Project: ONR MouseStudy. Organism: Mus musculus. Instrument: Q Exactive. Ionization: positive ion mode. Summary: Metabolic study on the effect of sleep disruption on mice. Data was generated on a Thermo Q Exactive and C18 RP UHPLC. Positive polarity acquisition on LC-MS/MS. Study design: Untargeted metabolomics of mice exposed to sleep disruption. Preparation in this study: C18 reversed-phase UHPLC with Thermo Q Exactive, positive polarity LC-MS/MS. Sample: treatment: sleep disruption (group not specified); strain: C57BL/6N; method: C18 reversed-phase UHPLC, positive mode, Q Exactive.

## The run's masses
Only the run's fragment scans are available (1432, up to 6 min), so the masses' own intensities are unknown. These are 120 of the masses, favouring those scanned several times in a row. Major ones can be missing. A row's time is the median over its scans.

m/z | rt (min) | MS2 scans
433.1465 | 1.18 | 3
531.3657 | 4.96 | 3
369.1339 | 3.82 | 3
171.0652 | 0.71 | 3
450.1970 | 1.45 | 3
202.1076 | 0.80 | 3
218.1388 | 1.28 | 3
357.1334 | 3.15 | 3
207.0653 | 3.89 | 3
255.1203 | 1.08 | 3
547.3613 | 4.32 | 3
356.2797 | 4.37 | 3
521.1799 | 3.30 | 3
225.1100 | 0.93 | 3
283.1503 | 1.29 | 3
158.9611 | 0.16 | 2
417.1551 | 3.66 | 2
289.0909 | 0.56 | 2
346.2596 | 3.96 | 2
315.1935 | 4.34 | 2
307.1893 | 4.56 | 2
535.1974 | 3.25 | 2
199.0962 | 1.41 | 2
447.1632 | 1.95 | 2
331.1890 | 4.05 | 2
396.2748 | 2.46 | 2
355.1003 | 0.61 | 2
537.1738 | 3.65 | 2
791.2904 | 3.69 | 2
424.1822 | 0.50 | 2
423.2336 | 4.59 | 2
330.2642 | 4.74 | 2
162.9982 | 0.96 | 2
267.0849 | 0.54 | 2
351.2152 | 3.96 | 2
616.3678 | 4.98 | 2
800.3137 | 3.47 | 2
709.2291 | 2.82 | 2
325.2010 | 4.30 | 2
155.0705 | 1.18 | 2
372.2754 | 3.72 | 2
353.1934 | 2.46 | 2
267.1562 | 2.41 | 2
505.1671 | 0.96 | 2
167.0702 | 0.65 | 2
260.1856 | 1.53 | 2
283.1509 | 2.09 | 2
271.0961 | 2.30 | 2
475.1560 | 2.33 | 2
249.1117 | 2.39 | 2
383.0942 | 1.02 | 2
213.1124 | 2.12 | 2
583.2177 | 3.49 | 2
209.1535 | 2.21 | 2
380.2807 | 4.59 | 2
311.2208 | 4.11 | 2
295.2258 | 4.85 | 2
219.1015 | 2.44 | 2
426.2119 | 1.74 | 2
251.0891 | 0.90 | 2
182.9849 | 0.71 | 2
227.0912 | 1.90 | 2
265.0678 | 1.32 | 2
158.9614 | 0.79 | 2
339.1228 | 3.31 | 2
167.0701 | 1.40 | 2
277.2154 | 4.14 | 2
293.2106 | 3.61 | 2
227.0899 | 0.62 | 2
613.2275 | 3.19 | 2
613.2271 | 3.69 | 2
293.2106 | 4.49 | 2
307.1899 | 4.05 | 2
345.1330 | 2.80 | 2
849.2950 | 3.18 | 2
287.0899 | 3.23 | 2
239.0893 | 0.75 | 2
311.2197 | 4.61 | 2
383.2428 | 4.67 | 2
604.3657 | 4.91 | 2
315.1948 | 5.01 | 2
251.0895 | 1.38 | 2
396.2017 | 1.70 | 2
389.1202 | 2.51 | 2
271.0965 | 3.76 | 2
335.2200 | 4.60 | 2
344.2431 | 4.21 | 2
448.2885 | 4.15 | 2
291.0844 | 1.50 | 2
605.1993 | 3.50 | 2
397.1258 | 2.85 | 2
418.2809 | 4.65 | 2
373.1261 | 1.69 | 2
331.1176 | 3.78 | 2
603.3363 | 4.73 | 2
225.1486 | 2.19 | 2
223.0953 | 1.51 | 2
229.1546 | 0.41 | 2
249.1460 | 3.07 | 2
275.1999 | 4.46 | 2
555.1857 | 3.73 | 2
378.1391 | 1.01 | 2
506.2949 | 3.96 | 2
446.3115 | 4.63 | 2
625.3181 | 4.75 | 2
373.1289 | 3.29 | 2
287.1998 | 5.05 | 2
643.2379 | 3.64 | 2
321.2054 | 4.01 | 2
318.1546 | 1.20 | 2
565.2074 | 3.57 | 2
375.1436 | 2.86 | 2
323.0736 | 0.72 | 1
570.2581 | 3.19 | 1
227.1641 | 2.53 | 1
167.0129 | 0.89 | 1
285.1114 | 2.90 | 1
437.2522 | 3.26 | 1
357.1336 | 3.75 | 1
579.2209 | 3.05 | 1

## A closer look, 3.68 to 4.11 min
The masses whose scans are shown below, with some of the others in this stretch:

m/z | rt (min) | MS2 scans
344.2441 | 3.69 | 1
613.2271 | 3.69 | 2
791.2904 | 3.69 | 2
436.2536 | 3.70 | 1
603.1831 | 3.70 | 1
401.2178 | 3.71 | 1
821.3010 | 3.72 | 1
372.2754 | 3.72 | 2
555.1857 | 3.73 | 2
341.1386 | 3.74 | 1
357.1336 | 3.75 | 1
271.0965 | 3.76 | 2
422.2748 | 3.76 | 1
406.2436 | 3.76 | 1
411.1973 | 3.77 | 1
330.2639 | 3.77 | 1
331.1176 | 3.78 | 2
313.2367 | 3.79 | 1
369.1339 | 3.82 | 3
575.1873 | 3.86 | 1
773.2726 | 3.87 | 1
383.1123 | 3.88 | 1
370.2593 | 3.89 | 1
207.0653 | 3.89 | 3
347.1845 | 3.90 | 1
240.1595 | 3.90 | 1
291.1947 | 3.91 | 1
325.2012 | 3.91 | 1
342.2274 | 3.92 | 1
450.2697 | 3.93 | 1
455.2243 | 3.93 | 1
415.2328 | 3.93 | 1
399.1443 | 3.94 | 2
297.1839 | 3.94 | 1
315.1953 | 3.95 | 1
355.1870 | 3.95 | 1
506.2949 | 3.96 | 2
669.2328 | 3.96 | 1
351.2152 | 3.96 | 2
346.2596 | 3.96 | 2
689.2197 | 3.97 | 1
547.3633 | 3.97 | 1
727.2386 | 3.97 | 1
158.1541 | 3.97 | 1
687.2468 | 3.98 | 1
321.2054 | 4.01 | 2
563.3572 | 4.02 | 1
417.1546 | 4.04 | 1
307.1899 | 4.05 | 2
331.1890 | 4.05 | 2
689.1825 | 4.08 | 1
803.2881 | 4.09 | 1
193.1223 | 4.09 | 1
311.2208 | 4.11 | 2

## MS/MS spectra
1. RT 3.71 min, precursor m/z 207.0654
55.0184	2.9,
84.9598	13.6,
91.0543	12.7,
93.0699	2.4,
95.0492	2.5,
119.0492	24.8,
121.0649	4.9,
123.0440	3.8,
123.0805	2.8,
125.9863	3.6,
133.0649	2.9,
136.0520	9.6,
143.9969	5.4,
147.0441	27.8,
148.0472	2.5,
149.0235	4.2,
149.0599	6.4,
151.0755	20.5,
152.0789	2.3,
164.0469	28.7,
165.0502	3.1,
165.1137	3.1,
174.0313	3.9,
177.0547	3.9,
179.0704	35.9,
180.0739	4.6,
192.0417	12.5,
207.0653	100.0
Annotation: The ion is C11H11O4+. (p = 1.00).
Peak formulas, by exact mass: m/z 55.0184 C3H3O+; m/z 91.0543 C7H7+; m/z 93.0699 C7H9+; m/z 95.0492 C6H7O+; m/z 119.0492 C8H7O+; m/z 121.0649 C8H9O+; m/z 123.0440 C7H7O2+; m/z 123.0805 C8H11O+; m/z 133.0649 C9H9O+; m/z 136.0520 C8H8O2+•; m/z 147.0441 C9H7O2+; m/z 149.0235 C8H5O3+; m/z 149.0599 C9H9O2+; m/z 151.0755 C9H11O2+; m/z 164.0469 C9H8O3+•; m/z 174.0313 C10H6O3+•; m/z 177.0547 C10H9O3+; m/z 179.0704 C10H11O3+; m/z 192.0417 C10H8O4+•; m/z 207.0653 C11H11O4+ (precursor)

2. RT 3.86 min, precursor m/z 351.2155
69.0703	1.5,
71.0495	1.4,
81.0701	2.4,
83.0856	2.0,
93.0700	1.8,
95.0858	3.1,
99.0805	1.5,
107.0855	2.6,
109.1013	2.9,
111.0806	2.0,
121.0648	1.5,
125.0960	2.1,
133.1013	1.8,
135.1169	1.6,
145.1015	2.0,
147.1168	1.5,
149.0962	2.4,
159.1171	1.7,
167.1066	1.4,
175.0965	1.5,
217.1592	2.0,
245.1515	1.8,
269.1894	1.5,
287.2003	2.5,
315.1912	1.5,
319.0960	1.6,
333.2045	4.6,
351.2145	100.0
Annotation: Likely formula C20H30O5 ([M+H]+, ion C20H31O5+). (p = 0.80).
Peak formulas, by exact mass: m/z 69.0703 C5H9+; m/z 71.0495 C4H7O+; m/z 81.0701 C6H9+; m/z 83.0856 C6H11+; m/z 93.0700 C7H9+; m/z 95.0858 C7H11+; m/z 99.0805 C6H11O+; m/z 107.0855 C8H11+; m/z 109.1013 C8H13+; m/z 111.0806 C7H11O+; m/z 121.0648 C8H9O+; m/z 125.0960 C8H13O+; m/z 133.1013 C10H13+; m/z 135.1169 C10H15+; m/z 145.1015 C11H13+; m/z 147.1168 C11H15+; m/z 149.0962 C10H13O+; m/z 159.1171 C12H15+; m/z 167.1066 C10H15O2+; m/z 175.0965 C8H15O4+; m/z 217.1592 C15H21O+; m/z 269.1894 C19H25O+; m/z 287.2003 C19H27O2+; m/z 333.2045 C20H29O4+; m/z 351.2145 C20H31O5+ (precursor)

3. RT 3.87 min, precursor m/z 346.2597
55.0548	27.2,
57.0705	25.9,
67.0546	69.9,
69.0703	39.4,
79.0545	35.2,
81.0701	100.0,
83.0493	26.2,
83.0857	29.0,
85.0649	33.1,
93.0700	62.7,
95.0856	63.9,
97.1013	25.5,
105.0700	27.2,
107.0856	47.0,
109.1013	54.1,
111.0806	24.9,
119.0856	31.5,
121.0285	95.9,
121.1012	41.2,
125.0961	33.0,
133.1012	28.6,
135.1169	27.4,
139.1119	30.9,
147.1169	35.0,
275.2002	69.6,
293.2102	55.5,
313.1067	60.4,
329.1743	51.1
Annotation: Likely formula C18H32O5 ([M+NH4]+, ion C18H36NO5+). (p = 0.95).
Peak formulas, by exact mass: m/z 55.0548 C4H7+; m/z 57.0705 C4H9+; m/z 67.0546 C5H7+; m/z 69.0703 C5H9+; m/z 79.0545 C6H7+; m/z 81.0701 C6H9+; m/z 83.0493 C5H7O+; m/z 83.0857 C6H11+; m/z 85.0649 C5H9O+; m/z 93.0700 C7H9+; m/z 95.0856 C7H11+; m/z 97.1013 C7H13+; m/z 105.0700 C8H9+; m/z 107.0856 C8H11+; m/z 109.1013 C8H13+; m/z 111.0806 C7H11O+; m/z 119.0856 C9H11+; m/z 121.0285 C7H5O2+; m/z 121.1012 C9H13+; m/z 125.0961 C8H13O+; m/z 133.1012 C10H13+; m/z 135.1169 C10H15+; m/z 139.1119 C9H15O+; m/z 147.1169 C11H15+; m/z 275.2002 C18H27O2+; m/z 293.2102 C18H29O3+

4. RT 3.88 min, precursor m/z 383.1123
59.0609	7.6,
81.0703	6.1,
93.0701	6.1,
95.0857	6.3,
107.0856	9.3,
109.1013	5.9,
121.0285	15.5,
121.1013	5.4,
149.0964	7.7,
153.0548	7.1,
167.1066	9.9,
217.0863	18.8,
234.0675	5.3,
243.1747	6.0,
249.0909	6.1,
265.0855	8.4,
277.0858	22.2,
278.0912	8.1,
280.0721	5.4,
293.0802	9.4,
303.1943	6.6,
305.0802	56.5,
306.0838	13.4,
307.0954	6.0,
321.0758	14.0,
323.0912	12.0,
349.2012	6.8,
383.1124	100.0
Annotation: The ion is C21H19O7+. (p = 1.00).
Peak formulas, by exact mass: m/z 81.0703 C6H9+; m/z 93.0701 C7H9+; m/z 95.0857 C7H11+; m/z 107.0856 C8H11+; m/z 121.0285 C7H5O2+; m/z 121.1013 C9H13+; m/z 149.0964 C10H13O+; m/z 153.0548 C8H9O3+; m/z 217.0863 C13H13O3+; m/z 249.0909 C17H13O2+; m/z 265.0855 C17H13O3+; m/z 277.0858 C18H13O3+; m/z 293.0802 C18H13O4+; m/z 305.0802 C19H13O4+; m/z 307.0954 C19H15O4+; m/z 321.0758 C19H13O5+; m/z 323.0912 C19H15O5+; m/z 383.1124 C21H19O7+ (precursor)

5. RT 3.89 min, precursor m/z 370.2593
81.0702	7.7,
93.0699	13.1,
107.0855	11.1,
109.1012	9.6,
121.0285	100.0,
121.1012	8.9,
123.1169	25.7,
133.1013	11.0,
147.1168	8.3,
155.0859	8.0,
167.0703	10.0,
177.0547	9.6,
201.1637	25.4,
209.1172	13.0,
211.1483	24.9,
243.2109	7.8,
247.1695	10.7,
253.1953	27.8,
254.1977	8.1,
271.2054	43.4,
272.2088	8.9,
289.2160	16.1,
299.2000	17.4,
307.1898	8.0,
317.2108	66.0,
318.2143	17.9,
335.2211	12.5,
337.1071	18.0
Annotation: Likely formula C20H32O5 ([M+NH4]+, ion C20H36NO5+). (p = 0.98).
Peak formulas, by exact mass: m/z 81.0702 C6H9+; m/z 93.0699 C7H9+; m/z 107.0855 C8H11+; m/z 109.1012 C8H13+; m/z 121.0285 C7H5O2+; m/z 121.1012 C9H13+; m/z 123.1169 C9H15+; m/z 133.1013 C10H13+; m/z 147.1168 C11H15+; m/z 155.0859 C12H11+; m/z 167.0703 C9H11O3+; m/z 177.0547 C10H9O3+; m/z 201.1637 C15H21+; m/z 209.1172 C12H17O3+; m/z 243.2109 C18H27+; m/z 253.1953 C19H25+; m/z 271.2054 C19H27O+; m/z 289.2160 C19H29O2+; m/z 299.2000 C20H27O2+; m/z 307.1898 C18H27O4+; m/z 317.2108 C20H29O3+; m/z 335.2211 C20H31O4+

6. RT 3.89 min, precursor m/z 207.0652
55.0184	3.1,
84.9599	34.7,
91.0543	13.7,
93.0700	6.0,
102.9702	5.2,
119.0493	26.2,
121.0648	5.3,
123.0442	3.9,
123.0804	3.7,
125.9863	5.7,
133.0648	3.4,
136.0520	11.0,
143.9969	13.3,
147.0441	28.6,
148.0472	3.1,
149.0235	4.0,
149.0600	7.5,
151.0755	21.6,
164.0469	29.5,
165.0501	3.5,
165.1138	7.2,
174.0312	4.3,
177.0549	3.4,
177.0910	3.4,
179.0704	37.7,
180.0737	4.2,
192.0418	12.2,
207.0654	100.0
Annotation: Likely formula C11H10O4 ([M+H]+, ion C11H11O4+). (p = 0.96).
Peak formulas, by exact mass: m/z 55.0184 C3H3O+; m/z 91.0543 C7H7+; m/z 93.0700 C7H9+; m/z 119.0493 C8H7O+; m/z 121.0648 C8H9O+; m/z 123.0442 C7H7O2+; m/z 123.0804 C8H11O+; m/z 133.0648 C9H9O+; m/z 136.0520 C8H8O2+•; m/z 147.0441 C9H7O2+; m/z 149.0235 C8H5O3+; m/z 149.0600 C9H9O2+; m/z 151.0755 C9H11O2+; m/z 164.0469 C9H8O3+•; m/z 174.0312 C10H6O3+•; m/z 177.0549 C10H9O3+; m/z 179.0704 C10H11O3+; m/z 192.0418 C10H8O4+•; m/z 207.0654 C11H11O4+ (precursor)

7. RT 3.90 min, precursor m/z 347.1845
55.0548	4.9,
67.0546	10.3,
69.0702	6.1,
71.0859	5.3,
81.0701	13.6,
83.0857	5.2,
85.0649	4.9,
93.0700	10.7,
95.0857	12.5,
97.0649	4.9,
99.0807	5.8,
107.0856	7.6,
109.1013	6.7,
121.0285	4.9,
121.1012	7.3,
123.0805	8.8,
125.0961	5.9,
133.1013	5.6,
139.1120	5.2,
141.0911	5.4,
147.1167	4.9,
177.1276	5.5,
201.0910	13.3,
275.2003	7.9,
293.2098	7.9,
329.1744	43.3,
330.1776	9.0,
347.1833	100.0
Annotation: The ion is C20H27O5+. (p = 0.95).
Peak formulas, by exact mass: m/z 55.0548 C4H7+; m/z 67.0546 C5H7+; m/z 69.0702 C5H9+; m/z 71.0859 C5H11+; m/z 81.0701 C6H9+; m/z 83.0857 C6H11+; m/z 85.0649 C5H9O+; m/z 93.0700 C7H9+; m/z 95.0857 C7H11+; m/z 97.0649 C6H9O+; m/z 99.0807 C6H11O+; m/z 107.0856 C8H11+; m/z 109.1013 C8H13+; m/z 121.0285 C7H5O2+; m/z 121.1012 C9H13+; m/z 123.0805 C8H11O+; m/z 125.0961 C8H13O+; m/z 133.1013 C10H13+; m/z 139.1120 C9H15O+; m/z 141.0911 C8H13O2+; m/z 147.1167 C11H15+; m/z 177.1276 C12H17O+; m/z 201.0910 C13H13O2+; m/z 275.2003 C18H27O2+; m/z 329.1744 C20H25O4+; m/z 347.1833 C20H27O5+ (precursor)

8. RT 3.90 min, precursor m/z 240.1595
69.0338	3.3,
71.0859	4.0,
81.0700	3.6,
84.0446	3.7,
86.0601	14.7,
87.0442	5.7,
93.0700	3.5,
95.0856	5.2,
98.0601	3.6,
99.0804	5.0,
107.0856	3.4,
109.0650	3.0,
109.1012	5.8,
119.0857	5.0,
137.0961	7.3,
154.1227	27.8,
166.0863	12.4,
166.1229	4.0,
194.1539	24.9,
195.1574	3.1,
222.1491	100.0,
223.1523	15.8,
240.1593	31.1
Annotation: Likely formula C13H21NO3 ([M+H]+, ion C13H22NO3+). (p = 0.80).
Peak formulas, by exact mass: m/z 86.0601 C4H8NO+; m/z 87.0442 C4H7O2+; m/z 95.0856 C7H11+; m/z 99.0804 C6H11O+; m/z 109.1012 C8H13+; m/z 119.0857 C9H11+; m/z 137.0961 C9H13O+; m/z 154.1227 C9H16NO+; m/z 166.0863 C9H12NO2+; m/z 166.1229 C10H16NO+; m/z 194.1539 C12H20NO+; m/z 222.1491 C13H20NO2+; m/z 240.1593 C13H22NO3+ (precursor)

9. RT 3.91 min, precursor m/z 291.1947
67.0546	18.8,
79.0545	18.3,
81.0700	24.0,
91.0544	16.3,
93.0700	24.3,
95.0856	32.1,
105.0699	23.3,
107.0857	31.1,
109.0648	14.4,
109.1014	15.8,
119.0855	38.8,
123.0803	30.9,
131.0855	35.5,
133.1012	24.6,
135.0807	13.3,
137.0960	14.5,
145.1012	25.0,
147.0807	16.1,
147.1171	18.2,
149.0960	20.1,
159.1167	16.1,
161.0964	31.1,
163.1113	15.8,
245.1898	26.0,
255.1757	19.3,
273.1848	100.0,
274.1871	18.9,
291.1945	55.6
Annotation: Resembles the [M+H-2H2O]+ spectrum of FA 18:2;O3 (m/z 293.2111); the precursor differs by -H2. Ion formula C18H27O3+. The scaffold is a hypothesis.
Peak formulas, by exact mass: m/z 67.0546 C5H7+; m/z 79.0545 C6H7+; m/z 81.0700 C6H9+; m/z 91.0544 C7H7+; m/z 93.0700 C7H9+; m/z 95.0856 C7H11+; m/z 105.0699 C8H9+; m/z 107.0857 C8H11+; m/z 109.0648 C7H9O+; m/z 109.1014 C8H13+; m/z 119.0855 C9H11+; m/z 123.0803 C8H11O+; m/z 131.0855 C10H11+; m/z 133.1012 C10H13+; m/z 135.0807 C9H11O+; m/z 137.0960 C9H13O+; m/z 145.1012 C11H13+; m/z 147.0807 C10H11O+; m/z 147.1171 C11H15+; m/z 149.0960 C10H13O+; m/z 159.1167 C12H15+; m/z 161.0964 C11H13O+; m/z 163.1113 C11H15O+; m/z 245.1898 C17H25O+; m/z 255.1757 C18H23O+; m/z 273.1848 C18H25O2+; m/z 291.1945 C18H27O3+ (precursor)

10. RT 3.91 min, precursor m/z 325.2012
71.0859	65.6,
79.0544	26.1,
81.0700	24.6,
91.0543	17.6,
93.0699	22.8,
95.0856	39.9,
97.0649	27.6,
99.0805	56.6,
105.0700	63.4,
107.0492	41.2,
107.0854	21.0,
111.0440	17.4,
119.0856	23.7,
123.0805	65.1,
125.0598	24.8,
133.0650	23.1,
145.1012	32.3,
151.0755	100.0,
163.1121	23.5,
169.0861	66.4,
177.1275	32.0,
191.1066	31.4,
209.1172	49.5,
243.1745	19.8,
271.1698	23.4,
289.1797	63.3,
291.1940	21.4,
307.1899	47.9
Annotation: The ion is C18H29O5+. (p = 1.00).
Peak formulas, by exact mass: m/z 71.0859 C5H11+; m/z 79.0544 C6H7+; m/z 81.0700 C6H9+; m/z 91.0543 C7H7+; m/z 93.0699 C7H9+; m/z 95.0856 C7H11+; m/z 97.0649 C6H9O+; m/z 99.0805 C6H11O+; m/z 105.0700 C8H9+; m/z 107.0492 C7H7O+; m/z 107.0854 C8H11+; m/z 111.0440 C6H7O2+; m/z 119.0856 C9H11+; m/z 123.0805 C8H11O+; m/z 125.0598 C7H9O2+; m/z 133.0650 C9H9O+; m/z 145.1012 C11H13+; m/z 151.0755 C9H11O2+; m/z 163.1121 C11H15O+; m/z 169.0861 C9H13O3+; m/z 177.1275 C12H17O+; m/z 191.1066 C12H15O2+; m/z 209.1172 C12H17O3+; m/z 243.1745 C17H23O+; m/z 271.1698 C18H23O2+; m/z 289.1797 C18H25O3+; m/z 307.1899 C18H27O4+

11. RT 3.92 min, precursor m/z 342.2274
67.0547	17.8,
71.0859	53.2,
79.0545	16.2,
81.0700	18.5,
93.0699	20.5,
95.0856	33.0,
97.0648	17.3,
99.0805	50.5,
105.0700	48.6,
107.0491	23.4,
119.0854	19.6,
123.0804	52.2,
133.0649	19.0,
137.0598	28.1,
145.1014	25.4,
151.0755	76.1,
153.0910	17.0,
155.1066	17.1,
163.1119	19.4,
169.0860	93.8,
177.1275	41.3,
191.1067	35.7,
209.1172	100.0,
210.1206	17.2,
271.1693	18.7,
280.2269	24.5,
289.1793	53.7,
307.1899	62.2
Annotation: The ion is C18H32NO5+. (p = 1.00).
Peak formulas, by exact mass: m/z 67.0547 C5H7+; m/z 71.0859 C5H11+; m/z 79.0545 C6H7+; m/z 81.0700 C6H9+; m/z 93.0699 C7H9+; m/z 95.0856 C7H11+; m/z 97.0648 C6H9O+; m/z 99.0805 C6H11O+; m/z 105.0700 C8H9+; m/z 107.0491 C7H7O+; m/z 119.0854 C9H11+; m/z 123.0804 C8H11O+; m/z 133.0649 C9H9O+; m/z 137.0598 C8H9O2+; m/z 145.1014 C11H13+; m/z 151.0755 C9H11O2+; m/z 153.0910 C9H13O2+; m/z 155.1066 C9H15O2+; m/z 163.1119 C11H15O+; m/z 169.0860 C9H13O3+; m/z 177.1275 C12H17O+; m/z 209.1172 C12H17O3+; m/z 271.1693 C18H23O2+; m/z 280.2269 C17H30NO2+; m/z 289.1793 C18H25O3+; m/z 307.1899 C18H27O4+

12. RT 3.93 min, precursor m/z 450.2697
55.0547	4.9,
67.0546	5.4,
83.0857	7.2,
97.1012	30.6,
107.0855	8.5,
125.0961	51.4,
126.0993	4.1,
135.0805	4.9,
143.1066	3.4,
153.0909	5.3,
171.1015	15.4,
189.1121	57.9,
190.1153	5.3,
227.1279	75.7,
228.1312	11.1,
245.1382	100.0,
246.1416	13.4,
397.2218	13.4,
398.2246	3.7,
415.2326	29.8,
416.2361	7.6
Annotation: Tentative composition C21H40NO9+.
Peak formulas, by exact mass: m/z 55.0547 C4H7+; m/z 67.0546 C5H7+; m/z 83.0857 C6H11+; m/z 97.1012 C7H13+; m/z 107.0855 C8H11+; m/z 125.0961 C8H13O+; m/z 135.0805 C9H11O+; m/z 153.0909 C9H13O2+; m/z 171.1015 C9H15O3+; m/z 189.1121 C9H17O4+; m/z 227.1279 C12H19O4+; m/z 245.1382 C12H21O5+; m/z 397.2218 C21H33O7+; m/z 415.2326 C21H35O8+

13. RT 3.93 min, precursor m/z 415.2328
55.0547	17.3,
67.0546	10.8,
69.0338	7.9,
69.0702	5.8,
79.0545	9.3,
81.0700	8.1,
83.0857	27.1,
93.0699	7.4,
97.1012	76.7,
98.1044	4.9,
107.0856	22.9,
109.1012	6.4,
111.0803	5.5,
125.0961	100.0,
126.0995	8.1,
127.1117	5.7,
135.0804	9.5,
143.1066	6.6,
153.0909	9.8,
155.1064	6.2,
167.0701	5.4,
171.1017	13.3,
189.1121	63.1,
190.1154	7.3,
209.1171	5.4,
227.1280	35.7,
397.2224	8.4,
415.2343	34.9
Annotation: The ion is C21H35O8+. (p = 0.94).
Peak formulas, by exact mass: m/z 55.0547 C4H7+; m/z 67.0546 C5H7+; m/z 69.0338 C4H5O+; m/z 69.0702 C5H9+; m/z 79.0545 C6H7+; m/z 81.0700 C6H9+; m/z 83.0857 C6H11+; m/z 93.0699 C7H9+; m/z 97.1012 C7H13+; m/z 107.0856 C8H11+; m/z 109.1012 C8H13+; m/z 111.0803 C7H11O+; m/z 125.0961 C8H13O+; m/z 127.1117 C8H15O+; m/z 135.0804 C9H11O+; m/z 143.1066 C8H15O2+; m/z 153.0909 C9H13O2+; m/z 155.1064 C9H15O2+; m/z 167.0701 C9H11O3+; m/z 171.1017 C9H15O3+; m/z 189.1121 C9H17O4+; m/z 209.1171 C12H17O3+; m/z 227.1280 C12H19O4+; m/z 397.2224 C21H33O7+; m/z 415.2343 C21H35O8+ (precursor)

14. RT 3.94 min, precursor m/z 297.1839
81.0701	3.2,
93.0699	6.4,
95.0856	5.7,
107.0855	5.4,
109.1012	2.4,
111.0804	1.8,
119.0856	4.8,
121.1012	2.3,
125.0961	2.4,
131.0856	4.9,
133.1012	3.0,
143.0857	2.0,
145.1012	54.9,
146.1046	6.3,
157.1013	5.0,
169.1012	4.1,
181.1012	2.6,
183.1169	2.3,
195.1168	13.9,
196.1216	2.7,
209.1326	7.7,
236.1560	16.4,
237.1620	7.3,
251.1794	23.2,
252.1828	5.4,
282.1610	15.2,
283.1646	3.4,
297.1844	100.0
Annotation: The ion is C20H25O2+. (p = 1.00). Likely class: Prenol lipids.
Peak formulas, by exact mass: m/z 81.0701 C6H9+; m/z 93.0699 C7H9+; m/z 95.0856 C7H11+; m/z 107.0855 C8H11+; m/z 109.1012 C8H13+; m/z 119.0856 C9H11+; m/z 121.1012 C9H13+; m/z 125.0961 C8H13O+; m/z 131.0856 C10H11+; m/z 133.1012 C10H13+; m/z 145.1012 C11H13+; m/z 157.1013 C12H13+; m/z 169.1012 C13H13+; m/z 181.1012 C14H13+; m/z 183.1169 C14H15+; m/z 195.1168 C15H15+; m/z 209.1326 C16H17+; m/z 236.1560 C18H20+•; m/z 251.1794 C19H23+; m/z 282.1610 C19H22O2+•; m/z 297.1844 C20H25O2+ (precursor)

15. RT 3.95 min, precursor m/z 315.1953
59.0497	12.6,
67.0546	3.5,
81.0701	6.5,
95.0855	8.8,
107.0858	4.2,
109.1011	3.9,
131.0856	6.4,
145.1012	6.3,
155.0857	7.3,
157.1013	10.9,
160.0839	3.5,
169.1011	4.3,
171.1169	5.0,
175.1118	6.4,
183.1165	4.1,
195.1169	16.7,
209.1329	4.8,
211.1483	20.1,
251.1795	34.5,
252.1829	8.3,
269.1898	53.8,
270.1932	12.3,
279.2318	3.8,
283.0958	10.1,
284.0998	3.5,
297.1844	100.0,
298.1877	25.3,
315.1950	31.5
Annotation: The ion is C20H27O3+. (p = 1.00). Likely class: Prenol lipids.
Peak formulas, by exact mass: m/z 59.0497 C3H7O+; m/z 81.0701 C6H9+; m/z 95.0855 C7H11+; m/z 107.0858 C8H11+; m/z 131.0856 C10H11+; m/z 145.1012 C11H13+; m/z 155.0857 C12H11+; m/z 157.1013 C12H13+; m/z 169.1011 C13H13+; m/z 171.1169 C13H15+; m/z 175.1118 C12H15O+; m/z 183.1165 C14H15+; m/z 195.1169 C15H15+; m/z 209.1329 C16H17+; m/z 211.1483 C16H19+; m/z 251.1795 C19H23+; m/z 269.1898 C19H25O+; m/z 297.1844 C20H25O2+; m/z 315.1950 C20H27O3+ (precursor)

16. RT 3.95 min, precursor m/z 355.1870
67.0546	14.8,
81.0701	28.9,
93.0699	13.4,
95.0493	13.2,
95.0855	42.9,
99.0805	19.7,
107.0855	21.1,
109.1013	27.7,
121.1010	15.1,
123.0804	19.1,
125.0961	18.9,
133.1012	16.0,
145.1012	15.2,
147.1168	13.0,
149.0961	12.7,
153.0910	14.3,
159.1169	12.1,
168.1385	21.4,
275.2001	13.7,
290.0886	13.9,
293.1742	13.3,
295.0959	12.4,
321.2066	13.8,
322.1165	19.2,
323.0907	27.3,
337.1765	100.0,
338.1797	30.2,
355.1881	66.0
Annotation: Likely formula C20H28O4 ([M+Na]+, ion C20H28NaO4+). (p = 0.98).
Peak formulas, by exact mass: m/z 67.0546 C5H7+; m/z 81.0701 C6H9+; m/z 93.0699 C7H9+; m/z 95.0493 C6H7O+; m/z 95.0855 C7H11+; m/z 99.0805 C6H11O+; m/z 107.0855 C8H11+; m/z 109.1013 C8H13+; m/z 121.1010 C9H13+; m/z 123.0804 C8H11O+; m/z 125.0961 C8H13O+; m/z 133.1012 C10H13+; m/z 145.1012 C11H13+; m/z 147.1168 C11H15+; m/z 149.0961 C10H13O+; m/z 153.0910 C9H13O2+; m/z 159.1169 C12H15+; m/z 275.2001 C18H27O2+; m/z 293.1742 C17H25O4+; m/z 337.1765 C20H26NaO3+; m/z 355.1881 C20H28NaO4+ (precursor)

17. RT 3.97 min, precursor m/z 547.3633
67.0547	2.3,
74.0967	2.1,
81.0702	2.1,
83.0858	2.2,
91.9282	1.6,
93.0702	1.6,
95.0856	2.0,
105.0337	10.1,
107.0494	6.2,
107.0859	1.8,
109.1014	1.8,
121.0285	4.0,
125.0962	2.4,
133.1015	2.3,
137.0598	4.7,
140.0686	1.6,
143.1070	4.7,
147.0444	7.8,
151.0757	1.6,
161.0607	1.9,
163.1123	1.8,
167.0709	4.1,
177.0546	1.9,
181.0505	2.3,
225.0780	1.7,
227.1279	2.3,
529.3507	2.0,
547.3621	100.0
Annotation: Tentative composition C32H51O7+. (p = 0.82).
Peak formulas, by exact mass: m/z 67.0547 C5H7+; m/z 81.0702 C6H9+; m/z 83.0858 C6H11+; m/z 93.0702 C7H9+; m/z 95.0856 C7H11+; m/z 105.0337 C7H5O+; m/z 107.0494 C7H7O+; m/z 107.0859 C8H11+; m/z 109.1014 C8H13+; m/z 121.0285 C7H5O2+; m/z 125.0962 C8H13O+; m/z 133.1015 C10H13+; m/z 137.0598 C8H9O2+; m/z 143.1070 C8H15O2+; m/z 147.0444 C9H7O2+; m/z 151.0757 C9H11O2+; m/z 161.0607 C10H9O2+; m/z 163.1123 C11H15O+; m/z 167.0709 C9H11O3+; m/z 177.0546 C10H9O3+; m/z 181.0505 C9H9O4+; m/z 227.1279 C12H19O4+; m/z 529.3507 C32H49O6+; m/z 547.3621 C32H51O7+ (precursor)

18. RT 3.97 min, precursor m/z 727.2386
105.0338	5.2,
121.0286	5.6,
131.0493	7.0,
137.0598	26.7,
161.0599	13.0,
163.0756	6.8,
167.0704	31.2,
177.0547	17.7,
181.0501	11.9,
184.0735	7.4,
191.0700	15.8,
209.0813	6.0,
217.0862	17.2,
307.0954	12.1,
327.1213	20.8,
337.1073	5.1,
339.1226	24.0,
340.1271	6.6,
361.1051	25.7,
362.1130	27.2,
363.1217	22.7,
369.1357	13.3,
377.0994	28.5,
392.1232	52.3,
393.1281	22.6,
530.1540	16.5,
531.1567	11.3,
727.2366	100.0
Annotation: Likely formula C38H40O13 ([M+Na]+, ion C38H40NaO13+). (p = 0.94).
Peak formulas, by exact mass: m/z 105.0338 C7H5O+; m/z 121.0286 C7H5O2+; m/z 131.0493 C9H7O+; m/z 137.0598 C8H9O2+; m/z 161.0599 C10H9O2+; m/z 163.0756 C10H11O2+; m/z 167.0704 C9H11O3+; m/z 177.0547 C10H9O3+; m/z 181.0501 C9H9O4+; m/z 191.0700 C11H11O3+; m/z 209.0813 C11H13O4+; m/z 217.0862 C13H13O3+; m/z 337.1073 C20H17O5+; m/z 339.1226 C20H19O5+; m/z 361.1051 C20H18NaO5+; m/z 369.1357 C12H26NaO11+; m/z 377.0994 C20H18NaO6+; m/z 392.1232 C21H21NaO6+•; m/z 530.1540 C28H27NaO9+•; m/z 727.2366 C38H40NaO13+ (precursor)

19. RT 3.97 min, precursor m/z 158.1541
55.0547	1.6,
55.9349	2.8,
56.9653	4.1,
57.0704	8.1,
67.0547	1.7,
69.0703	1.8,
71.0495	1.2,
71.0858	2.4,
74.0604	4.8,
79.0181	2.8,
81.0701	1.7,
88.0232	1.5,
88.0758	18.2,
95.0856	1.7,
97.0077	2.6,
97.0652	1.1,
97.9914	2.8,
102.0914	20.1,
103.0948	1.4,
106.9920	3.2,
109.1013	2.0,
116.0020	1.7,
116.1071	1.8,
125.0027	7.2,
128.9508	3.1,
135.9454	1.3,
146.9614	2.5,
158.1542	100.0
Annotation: Likely formula C9H19NO ([M+H]+, ion C9H20NO+). (p = 0.92).
Peak formulas, by exact mass: m/z 55.0547 C4H7+; m/z 57.0704 C4H9+; m/z 67.0547 C5H7+; m/z 69.0703 C5H9+; m/z 71.0495 C4H7O+; m/z 71.0858 C5H11+; m/z 74.0604 C3H8NO+; m/z 81.0701 C6H9+; m/z 88.0758 C4H10NO+; m/z 95.0856 C7H11+; m/z 102.0914 C5H12NO+; m/z 109.1013 C8H13+; m/z 116.1071 C6H14NO+; m/z 158.1542 C9H20NO+ (precursor)

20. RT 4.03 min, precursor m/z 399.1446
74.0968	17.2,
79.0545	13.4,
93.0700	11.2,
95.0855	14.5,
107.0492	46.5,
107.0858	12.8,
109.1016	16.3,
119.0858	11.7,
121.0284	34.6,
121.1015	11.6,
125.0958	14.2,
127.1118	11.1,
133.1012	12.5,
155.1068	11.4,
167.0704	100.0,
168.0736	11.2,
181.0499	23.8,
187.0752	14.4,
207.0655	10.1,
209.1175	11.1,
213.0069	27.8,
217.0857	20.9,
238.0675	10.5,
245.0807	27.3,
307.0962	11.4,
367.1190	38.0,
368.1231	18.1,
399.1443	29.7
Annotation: The ion is C22H23O7+. (p = 0.90).
Peak formulas, by exact mass: m/z 79.0545 C6H7+; m/z 93.0700 C7H9+; m/z 95.0855 C7H11+; m/z 107.0492 C7H7O+; m/z 107.0858 C8H11+; m/z 109.1016 C8H13+; m/z 119.0858 C9H11+; m/z 121.0284 C7H5O2+; m/z 121.1015 C9H13+; m/z 125.0958 C8H13O+; m/z 127.1118 C8H15O+; m/z 133.1012 C10H13+; m/z 155.1068 C9H15O2+; m/z 167.0704 C9H11O3+; m/z 181.0499 C9H9O4+; m/z 187.0752 C12H11O2+; m/z 207.0655 C11H11O4+; m/z 209.1175 C12H17O3+; m/z 217.0857 C13H13O3+; m/z 245.0807 C14H13O4+; m/z 307.0962 C19H15O4+; m/z 367.1190 C21H19O6+; m/z 399.1443 C22H23O7+ (precursor)

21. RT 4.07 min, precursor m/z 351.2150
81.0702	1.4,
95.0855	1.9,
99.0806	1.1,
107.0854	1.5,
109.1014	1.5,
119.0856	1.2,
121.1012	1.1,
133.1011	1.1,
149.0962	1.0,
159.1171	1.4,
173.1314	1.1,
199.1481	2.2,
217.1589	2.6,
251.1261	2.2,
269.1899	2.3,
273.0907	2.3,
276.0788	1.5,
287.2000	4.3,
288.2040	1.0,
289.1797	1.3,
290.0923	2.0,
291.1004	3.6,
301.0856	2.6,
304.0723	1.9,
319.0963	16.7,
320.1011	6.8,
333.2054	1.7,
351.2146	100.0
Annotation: This mass peaks at the same time as that of scan 3, and the two masses fit one molecule, C18H32O5, as [M+NH4]+ there and [M+Na]+ here. Without that clue: The ion is C20H31O5+. A better scan would help confirm this.

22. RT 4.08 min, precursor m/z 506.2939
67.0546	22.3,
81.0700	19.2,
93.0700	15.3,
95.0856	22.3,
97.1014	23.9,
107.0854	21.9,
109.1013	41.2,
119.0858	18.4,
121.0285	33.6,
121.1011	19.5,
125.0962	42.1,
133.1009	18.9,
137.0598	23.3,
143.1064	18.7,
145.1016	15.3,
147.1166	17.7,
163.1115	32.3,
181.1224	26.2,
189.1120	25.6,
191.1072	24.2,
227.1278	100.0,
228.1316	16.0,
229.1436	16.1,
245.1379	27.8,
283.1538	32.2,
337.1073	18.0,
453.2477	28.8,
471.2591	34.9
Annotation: Tentative composition C24H44NO10+. (p = 0.56).
Peak formulas, by exact mass: m/z 67.0546 C5H7+; m/z 81.0700 C6H9+; m/z 93.0700 C7H9+; m/z 95.0856 C7H11+; m/z 97.1014 C7H13+; m/z 107.0854 C8H11+; m/z 109.1013 C8H13+; m/z 119.0858 C9H11+; m/z 121.0285 C7H5O2+; m/z 121.1011 C9H13+; m/z 125.0962 C8H13O+; m/z 133.1009 C10H13+; m/z 137.0598 C8H9O2+; m/z 143.1064 C8H15O2+; m/z 145.1016 C11H13+; m/z 147.1166 C11H15+; m/z 163.1115 C11H15O+; m/z 181.1224 C11H17O2+; m/z 189.1120 C9H17O4+; m/z 191.1072 C12H15O2+; m/z 227.1278 C12H19O4+; m/z 229.1436 C12H21O4+; m/z 245.1379 C12H21O5+; m/z 283.1538 C15H23O5+; m/z 453.2477 C24H37O8+; m/z 471.2591 C24H39O9+

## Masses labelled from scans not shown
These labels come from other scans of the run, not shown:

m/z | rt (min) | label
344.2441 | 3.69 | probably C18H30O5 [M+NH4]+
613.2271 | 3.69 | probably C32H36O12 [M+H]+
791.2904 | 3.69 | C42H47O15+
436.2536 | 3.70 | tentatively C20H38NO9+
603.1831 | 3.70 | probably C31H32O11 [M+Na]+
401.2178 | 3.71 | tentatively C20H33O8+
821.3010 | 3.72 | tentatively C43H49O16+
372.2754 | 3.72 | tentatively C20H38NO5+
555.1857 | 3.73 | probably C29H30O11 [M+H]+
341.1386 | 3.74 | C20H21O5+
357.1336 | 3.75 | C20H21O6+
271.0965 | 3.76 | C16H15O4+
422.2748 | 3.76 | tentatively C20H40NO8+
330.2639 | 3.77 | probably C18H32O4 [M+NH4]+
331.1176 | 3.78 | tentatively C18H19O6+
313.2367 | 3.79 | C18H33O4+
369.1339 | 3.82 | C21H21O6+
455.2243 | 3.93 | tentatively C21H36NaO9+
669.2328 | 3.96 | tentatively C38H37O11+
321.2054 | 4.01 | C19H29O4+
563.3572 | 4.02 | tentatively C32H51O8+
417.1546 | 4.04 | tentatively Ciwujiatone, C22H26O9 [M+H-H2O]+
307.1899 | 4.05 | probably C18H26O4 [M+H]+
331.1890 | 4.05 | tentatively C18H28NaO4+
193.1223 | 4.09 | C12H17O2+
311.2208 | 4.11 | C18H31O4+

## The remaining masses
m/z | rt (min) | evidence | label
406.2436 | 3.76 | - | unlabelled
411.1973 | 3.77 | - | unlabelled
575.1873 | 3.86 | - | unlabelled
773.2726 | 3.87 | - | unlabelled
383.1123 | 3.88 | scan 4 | C21H19O7+
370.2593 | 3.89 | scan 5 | probably C20H32O5 [M+NH4]+
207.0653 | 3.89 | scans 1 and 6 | probably C11H10O4 [M+H]+
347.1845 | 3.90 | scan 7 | C20H27O5+
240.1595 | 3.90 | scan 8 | probably C13H21NO3 [M+H]+
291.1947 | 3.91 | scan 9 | C18H27O3+
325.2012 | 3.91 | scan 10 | C18H29O5+
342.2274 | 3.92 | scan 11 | C18H32NO5+
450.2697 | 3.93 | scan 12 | tentatively C21H40NO9+
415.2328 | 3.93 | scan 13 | C21H35O8+
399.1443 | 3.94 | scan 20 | C22H23O7+
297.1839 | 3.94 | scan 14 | C20H25O2+
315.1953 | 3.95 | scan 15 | C20H27O3+
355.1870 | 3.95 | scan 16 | probably C20H28O4 [M+Na]+
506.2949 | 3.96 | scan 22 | tentatively C24H44NO10+
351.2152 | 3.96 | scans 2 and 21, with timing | probably C20H30O5 [M+H]+, though it may just be [M+Na]+ of the molecule that gives 346.2596 (C18H32O5)
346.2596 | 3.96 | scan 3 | probably C18H32O5 [M+NH4]+
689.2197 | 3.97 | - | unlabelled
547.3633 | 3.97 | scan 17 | tentatively C32H51O7+
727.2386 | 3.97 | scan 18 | probably C38H40O13 [M+Na]+
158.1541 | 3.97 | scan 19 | probably C9H19NO [M+H]+
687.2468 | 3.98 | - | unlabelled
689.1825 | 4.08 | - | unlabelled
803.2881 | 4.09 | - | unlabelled